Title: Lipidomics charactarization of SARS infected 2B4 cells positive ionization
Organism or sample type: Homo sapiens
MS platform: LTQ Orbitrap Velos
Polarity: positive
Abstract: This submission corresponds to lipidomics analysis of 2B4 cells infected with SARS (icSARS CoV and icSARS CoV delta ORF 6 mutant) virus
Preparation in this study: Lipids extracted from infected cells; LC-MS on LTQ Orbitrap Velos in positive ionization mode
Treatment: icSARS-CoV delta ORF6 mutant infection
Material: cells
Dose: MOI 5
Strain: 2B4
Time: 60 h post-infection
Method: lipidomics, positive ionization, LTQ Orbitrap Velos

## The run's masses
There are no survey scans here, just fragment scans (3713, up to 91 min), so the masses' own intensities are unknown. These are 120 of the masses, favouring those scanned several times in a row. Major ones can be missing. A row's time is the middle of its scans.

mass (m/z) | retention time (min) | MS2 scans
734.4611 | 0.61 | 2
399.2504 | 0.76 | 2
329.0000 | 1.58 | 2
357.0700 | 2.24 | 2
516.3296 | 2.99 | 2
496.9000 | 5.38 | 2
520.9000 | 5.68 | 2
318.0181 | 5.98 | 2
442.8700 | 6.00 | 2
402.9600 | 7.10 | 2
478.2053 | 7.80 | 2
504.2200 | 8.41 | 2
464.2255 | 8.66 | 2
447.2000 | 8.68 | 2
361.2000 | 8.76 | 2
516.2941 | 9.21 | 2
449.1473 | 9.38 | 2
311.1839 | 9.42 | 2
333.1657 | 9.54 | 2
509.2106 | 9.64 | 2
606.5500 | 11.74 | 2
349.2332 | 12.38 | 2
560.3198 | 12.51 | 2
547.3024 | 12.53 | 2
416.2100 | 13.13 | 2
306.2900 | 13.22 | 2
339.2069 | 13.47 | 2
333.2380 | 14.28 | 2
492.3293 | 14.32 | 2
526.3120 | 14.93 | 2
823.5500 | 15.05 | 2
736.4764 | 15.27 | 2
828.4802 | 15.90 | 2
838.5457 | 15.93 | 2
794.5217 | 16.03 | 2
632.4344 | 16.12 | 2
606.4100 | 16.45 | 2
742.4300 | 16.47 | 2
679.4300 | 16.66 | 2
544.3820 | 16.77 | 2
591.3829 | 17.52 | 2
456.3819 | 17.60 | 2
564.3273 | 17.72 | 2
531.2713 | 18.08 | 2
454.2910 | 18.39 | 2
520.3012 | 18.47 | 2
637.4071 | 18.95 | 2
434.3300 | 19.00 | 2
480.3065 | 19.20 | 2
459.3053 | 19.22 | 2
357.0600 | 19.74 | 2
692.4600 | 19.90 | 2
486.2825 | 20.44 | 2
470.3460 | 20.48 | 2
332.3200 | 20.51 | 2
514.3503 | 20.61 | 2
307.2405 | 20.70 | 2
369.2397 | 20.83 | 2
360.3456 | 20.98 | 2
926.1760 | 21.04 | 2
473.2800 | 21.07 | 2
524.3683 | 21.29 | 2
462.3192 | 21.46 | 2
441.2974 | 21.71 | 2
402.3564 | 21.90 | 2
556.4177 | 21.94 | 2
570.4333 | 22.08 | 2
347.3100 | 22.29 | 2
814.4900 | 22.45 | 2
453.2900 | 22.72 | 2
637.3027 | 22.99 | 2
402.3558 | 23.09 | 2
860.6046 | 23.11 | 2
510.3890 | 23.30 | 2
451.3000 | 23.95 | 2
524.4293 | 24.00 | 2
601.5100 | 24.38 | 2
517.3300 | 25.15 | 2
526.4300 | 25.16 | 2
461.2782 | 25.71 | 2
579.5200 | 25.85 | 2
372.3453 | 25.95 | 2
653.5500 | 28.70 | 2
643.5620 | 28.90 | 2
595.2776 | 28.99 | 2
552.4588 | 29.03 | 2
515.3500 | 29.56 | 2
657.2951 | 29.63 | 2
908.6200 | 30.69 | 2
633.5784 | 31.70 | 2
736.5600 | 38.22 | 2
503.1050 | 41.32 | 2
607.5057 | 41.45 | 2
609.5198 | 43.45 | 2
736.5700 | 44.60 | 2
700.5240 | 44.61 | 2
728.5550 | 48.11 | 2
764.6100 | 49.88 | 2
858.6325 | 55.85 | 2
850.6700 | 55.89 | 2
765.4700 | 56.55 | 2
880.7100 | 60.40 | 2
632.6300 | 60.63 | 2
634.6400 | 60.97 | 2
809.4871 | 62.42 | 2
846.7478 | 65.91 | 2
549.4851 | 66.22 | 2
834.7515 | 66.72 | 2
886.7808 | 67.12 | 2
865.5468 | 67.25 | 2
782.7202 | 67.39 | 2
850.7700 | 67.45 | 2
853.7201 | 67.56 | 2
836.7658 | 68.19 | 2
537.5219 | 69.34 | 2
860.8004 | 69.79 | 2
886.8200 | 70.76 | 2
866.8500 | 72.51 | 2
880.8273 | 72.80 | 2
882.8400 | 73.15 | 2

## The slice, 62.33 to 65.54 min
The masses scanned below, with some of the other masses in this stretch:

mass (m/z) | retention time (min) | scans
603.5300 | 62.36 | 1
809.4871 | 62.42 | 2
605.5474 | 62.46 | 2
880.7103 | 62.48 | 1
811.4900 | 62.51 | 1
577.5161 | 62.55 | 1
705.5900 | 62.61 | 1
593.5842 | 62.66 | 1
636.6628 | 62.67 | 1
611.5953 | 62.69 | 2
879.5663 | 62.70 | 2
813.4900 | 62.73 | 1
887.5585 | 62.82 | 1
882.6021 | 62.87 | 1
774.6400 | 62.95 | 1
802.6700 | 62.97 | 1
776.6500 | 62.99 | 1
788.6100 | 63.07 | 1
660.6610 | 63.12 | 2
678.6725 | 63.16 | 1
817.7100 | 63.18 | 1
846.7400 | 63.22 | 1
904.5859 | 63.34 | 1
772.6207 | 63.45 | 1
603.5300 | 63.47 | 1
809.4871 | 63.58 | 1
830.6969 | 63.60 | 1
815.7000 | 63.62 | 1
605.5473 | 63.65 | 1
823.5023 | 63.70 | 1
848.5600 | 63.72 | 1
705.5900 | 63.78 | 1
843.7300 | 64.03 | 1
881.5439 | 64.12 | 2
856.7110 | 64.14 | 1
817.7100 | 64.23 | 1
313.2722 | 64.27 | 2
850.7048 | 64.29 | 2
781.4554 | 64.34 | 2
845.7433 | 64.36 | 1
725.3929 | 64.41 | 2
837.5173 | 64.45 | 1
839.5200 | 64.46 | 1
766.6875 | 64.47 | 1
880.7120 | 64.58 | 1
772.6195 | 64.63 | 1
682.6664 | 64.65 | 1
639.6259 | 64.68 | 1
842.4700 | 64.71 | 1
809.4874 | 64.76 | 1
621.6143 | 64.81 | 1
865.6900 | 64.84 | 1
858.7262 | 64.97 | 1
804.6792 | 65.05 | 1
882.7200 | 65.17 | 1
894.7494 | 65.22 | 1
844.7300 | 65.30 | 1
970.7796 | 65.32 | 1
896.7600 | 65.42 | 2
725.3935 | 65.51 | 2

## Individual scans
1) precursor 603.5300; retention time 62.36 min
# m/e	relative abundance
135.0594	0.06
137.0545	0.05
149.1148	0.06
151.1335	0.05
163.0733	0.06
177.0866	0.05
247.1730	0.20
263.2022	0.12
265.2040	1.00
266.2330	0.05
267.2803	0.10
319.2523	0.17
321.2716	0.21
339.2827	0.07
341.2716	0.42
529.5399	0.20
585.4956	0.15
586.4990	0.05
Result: Composition C39H71O4+; not identified further. A better scan would help confirm this.

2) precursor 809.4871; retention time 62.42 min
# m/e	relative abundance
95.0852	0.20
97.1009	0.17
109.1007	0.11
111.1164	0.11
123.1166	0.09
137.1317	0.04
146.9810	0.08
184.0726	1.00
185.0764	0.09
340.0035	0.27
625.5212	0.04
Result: Fragments with one fitting formula: 123.1166 C9H15+, 111.1164 C8H15+, 109.1007 C8H13+, 97.1009 C7H13+, 95.0852 C7H11+. Formula: undetermined. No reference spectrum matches.

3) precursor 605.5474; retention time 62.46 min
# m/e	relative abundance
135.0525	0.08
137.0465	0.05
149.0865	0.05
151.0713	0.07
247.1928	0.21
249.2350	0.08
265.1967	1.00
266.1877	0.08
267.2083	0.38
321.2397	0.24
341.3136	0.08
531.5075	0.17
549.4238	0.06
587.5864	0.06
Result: Composition C39H73O4+; not identified further. A better scan would help confirm this.

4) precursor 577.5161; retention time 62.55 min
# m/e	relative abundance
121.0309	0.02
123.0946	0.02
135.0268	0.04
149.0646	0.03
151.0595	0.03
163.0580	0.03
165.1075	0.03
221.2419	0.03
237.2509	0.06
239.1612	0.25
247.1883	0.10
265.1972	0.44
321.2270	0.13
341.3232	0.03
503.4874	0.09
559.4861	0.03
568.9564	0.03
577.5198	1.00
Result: Composition C37H69O4+; not identified further. A better scan would help confirm this.

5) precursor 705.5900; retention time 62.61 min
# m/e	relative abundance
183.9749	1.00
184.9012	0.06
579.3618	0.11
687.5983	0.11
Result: Best ion formula, uncertain: C39H82N2O6P+. A better scan would help confirm this.

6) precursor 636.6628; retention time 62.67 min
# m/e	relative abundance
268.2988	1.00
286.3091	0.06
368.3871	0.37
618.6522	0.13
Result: Tentatively N-[(2S,3R)-3-hydroxyoctadecan-2-yl]tetracosanamide, CCCCCCCCCCCCCCCCCCCCCCCC(=O)NC(C)C(O)CCCCCCCCCCCCCCC or a related isomer (C42H85NO2, [M+H]+). Confidence 0.51.
Annotated peaks: 618.6522: C42H84NO+ loss of H2O | 368.3871: C24H50NO+ | 286.3091: C18H40NO+ | 268.2988: C18H38N+

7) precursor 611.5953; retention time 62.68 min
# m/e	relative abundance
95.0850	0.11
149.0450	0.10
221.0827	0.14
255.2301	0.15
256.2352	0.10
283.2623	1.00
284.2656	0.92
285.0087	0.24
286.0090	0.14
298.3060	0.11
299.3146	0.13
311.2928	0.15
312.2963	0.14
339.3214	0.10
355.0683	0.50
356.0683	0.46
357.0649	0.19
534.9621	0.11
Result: Best ion formula, uncertain: C39H79O4+. A better scan would help confirm this. Some main peaks are unassigned, so the spectrum may be mixed.

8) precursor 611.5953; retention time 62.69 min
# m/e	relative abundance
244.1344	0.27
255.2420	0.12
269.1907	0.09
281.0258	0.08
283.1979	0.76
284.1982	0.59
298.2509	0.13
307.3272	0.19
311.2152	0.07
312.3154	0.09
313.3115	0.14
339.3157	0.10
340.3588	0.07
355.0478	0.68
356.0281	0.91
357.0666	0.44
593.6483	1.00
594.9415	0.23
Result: Best ion formula, uncertain: C39H79O4+. A better scan would help confirm this. Some main peaks are unassigned, so the spectrum may be mixed.

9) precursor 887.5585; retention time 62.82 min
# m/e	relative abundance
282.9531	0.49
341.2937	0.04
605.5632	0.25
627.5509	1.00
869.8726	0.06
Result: Ion C45H85NaO13P+, likely [M+Na]+ of C45H85O13P; structure open. Confidence 0.90. Likely class: Glycerophospholipids. A better scan would help confirm this.
Annotated peaks: 627.5509: C38H75O6+

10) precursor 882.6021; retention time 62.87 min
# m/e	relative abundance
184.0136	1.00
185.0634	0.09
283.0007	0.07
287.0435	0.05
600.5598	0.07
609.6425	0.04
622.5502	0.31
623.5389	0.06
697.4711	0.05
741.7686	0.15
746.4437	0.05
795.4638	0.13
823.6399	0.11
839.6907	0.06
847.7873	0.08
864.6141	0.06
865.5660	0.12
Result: Best ion formula, uncertain: C45H89NO13P+. Another ion of the same compound would help confirm this.

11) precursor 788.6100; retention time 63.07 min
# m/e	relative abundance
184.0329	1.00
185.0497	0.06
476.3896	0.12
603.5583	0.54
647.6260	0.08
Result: Best ion formula, uncertain: C44H87NO8P+. A better scan would help confirm this.

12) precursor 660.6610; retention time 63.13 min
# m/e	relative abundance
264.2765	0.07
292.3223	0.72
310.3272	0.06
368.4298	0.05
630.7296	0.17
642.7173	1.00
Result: Composition C44H86NO2+; not identified further. A better scan would help confirm this. Some main peaks are unassigned, so the spectrum may be mixed.

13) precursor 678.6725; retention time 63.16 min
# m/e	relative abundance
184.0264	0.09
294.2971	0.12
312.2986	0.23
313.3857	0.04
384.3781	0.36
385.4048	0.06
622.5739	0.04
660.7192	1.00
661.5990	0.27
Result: Best ion formula, uncertain: C44H88NO3+. A better scan would help confirm this.

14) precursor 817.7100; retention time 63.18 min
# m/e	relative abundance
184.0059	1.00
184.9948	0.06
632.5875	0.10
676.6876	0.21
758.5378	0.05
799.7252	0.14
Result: Composition C47H98N2O6P+; not identified further.

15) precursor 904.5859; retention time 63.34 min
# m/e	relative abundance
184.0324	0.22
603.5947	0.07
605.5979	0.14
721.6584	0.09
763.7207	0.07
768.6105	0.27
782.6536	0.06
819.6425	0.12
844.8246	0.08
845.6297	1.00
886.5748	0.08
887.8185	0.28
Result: Best ion formula, uncertain: C47H87NO13P+.

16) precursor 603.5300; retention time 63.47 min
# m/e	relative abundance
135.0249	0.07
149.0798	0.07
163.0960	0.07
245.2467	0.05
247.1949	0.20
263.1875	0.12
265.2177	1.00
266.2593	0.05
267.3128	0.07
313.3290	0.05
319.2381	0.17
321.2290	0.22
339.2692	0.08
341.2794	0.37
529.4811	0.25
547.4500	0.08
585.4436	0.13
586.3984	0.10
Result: Best ion formula, uncertain: C39H71O4+. A better scan would help confirm this.

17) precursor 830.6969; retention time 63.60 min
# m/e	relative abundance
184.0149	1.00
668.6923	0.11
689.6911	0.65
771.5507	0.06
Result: Likely the lipid PE O-43:1 (C48H96NO7P, [M+H]+). A better scan would help confirm this. Confidence 0.73.
Annotated peaks: 184.0149: C7H7NO3P+

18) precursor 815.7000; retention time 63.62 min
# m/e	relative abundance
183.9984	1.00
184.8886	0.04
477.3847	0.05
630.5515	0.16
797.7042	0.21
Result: Best ion formula, uncertain: C47H96N2O6P+. A better scan would help confirm this. Some main peaks are unassigned, so the spectrum may be mixed.

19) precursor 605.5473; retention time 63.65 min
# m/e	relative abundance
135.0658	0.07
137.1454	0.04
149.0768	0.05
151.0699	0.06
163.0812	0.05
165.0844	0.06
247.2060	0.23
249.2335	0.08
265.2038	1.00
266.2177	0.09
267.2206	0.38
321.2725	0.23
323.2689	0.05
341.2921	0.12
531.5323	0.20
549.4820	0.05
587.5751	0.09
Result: Composition C39H73O4+; not identified further. A better scan would help confirm this.

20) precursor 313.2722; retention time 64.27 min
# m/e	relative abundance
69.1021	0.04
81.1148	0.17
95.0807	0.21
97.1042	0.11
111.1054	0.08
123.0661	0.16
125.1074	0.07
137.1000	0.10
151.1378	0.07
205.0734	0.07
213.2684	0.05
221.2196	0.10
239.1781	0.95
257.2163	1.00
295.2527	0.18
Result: Composition C19H37O3+; not identified further. A better scan would help confirm this. Some main peaks are unassigned, so the spectrum may be mixed.

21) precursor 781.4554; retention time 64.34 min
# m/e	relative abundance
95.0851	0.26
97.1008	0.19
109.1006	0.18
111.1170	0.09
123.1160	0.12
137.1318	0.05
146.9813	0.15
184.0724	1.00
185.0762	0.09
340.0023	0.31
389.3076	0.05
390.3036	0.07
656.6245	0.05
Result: Fragments with one fitting formula: 123.1160 C9H15+, 111.1170 C8H15+, 109.1006 C8H13+, 97.1008 C7H13+, 95.0851 C7H11+. Formula: undetermined. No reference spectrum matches.

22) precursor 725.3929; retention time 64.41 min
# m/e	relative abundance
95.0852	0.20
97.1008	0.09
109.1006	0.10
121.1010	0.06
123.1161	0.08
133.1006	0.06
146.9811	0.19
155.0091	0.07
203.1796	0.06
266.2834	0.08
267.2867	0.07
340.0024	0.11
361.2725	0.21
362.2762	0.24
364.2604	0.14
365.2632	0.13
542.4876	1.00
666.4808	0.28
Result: Fragments with one fitting formula: 133.1006 C10H13+, 123.1161 C9H15+, 121.1010 C9H13+, 109.1006 C8H13+, 97.1008 C7H13+, 95.0852 C7H11+. Formula: undetermined. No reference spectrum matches.

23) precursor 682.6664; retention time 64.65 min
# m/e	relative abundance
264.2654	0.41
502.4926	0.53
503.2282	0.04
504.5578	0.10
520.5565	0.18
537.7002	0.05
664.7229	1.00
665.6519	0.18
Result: Best ion formula, uncertain: C43H88NO4+. Some main peaks are unassigned, so the spectrum may be mixed.

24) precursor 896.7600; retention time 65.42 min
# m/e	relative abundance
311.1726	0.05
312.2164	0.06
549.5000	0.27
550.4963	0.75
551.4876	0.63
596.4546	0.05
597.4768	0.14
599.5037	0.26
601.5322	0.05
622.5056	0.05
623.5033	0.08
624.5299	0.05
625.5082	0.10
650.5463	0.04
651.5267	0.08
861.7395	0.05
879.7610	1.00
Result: Best ion formula, uncertain: C57H100NO6+. What was isolated is the M+2 isotope of that ion. Confidence 0.77.

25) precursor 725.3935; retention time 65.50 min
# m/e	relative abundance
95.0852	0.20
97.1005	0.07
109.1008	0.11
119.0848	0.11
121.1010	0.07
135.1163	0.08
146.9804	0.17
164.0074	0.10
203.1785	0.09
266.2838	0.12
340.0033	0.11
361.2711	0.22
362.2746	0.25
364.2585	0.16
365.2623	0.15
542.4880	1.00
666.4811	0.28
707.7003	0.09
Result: Fragments with one fitting formula: 135.1163 C10H15+, 121.1010 C9H13+, 119.0848 C9H11+, 109.1008 C8H13+, 97.1005 C7H13+, 95.0852 C7H11+. Formula: undetermined. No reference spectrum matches.

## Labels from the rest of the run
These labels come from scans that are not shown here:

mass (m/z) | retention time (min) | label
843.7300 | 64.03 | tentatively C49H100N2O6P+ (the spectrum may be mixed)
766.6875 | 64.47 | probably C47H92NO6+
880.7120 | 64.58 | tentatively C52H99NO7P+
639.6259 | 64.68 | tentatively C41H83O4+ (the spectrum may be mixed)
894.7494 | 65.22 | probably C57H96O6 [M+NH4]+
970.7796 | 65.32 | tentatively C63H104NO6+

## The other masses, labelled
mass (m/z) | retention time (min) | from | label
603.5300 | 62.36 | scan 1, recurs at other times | probably C39H71O4+ (perhaps background, or a peak's tail)
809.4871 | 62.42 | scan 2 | not assigned
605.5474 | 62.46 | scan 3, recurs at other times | probably C39H73O4+ (perhaps background, or a peak's tail)
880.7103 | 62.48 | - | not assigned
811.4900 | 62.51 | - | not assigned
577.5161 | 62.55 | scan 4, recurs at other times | probably C37H69O4+ (perhaps background, or a peak's tail)
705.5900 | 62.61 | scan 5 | tentatively C39H82N2O6P+
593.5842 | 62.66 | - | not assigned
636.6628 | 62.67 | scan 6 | tentatively N-[(2S,3R)-3-hydroxyoctadecan-2-yl]tetracosanamide or an isomer, C42H85NO2 [M+H]+
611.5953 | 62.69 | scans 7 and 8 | tentatively C39H79O4+ (the spectrum may be mixed)
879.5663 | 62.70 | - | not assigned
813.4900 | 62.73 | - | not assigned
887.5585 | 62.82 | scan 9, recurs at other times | probably C45H85O13P [M+Na]+ (perhaps background, or a peak's tail)
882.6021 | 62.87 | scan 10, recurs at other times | tentatively C45H89NO13P+ (perhaps background, or a peak's tail)
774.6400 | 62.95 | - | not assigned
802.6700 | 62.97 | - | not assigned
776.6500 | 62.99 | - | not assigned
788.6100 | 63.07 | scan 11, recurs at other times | tentatively C44H87NO8P+ (perhaps background, or a peak's tail)
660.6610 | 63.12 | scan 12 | probably C44H86NO2+ (the spectrum may be mixed)
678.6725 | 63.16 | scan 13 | tentatively C44H88NO3+
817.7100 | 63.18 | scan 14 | probably C47H98N2O6P+
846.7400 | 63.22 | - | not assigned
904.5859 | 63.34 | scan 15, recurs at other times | tentatively C47H87NO13P+ (perhaps background, or a peak's tail)
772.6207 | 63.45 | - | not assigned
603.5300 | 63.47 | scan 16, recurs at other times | tentatively C39H71O4+ (perhaps background, or a peak's tail)
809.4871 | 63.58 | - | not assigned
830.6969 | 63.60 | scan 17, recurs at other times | likely PE O-43:1, C48H96NO7P [M+H]+ (perhaps background, or a peak's tail)
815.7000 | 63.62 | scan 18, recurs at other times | tentatively C47H96N2O6P+ (the spectrum may be mixed) (perhaps background, or a peak's tail)
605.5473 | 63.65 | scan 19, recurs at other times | probably C39H73O4+ (perhaps background, or a peak's tail)
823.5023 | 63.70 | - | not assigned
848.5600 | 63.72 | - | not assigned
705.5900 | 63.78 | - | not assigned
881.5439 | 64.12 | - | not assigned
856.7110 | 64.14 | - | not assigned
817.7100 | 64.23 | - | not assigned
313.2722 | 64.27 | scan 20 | probably C19H37O3+ (the spectrum may be mixed)
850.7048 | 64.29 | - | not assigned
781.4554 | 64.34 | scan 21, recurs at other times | not assigned (perhaps background, or a peak's tail)
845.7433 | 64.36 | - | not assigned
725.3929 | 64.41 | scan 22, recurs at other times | not assigned (perhaps background, or a peak's tail)
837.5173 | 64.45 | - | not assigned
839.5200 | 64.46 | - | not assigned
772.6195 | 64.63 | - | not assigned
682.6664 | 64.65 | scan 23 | tentatively C43H88NO4+ (the spectrum may be mixed)
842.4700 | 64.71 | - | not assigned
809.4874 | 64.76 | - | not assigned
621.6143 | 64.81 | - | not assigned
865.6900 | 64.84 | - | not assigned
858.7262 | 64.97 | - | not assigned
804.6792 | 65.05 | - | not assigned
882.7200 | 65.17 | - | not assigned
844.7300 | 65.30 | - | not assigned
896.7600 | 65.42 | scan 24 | perhaps an isotope peak of C57H100NO6+
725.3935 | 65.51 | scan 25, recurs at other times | not assigned (perhaps background, or a peak's tail)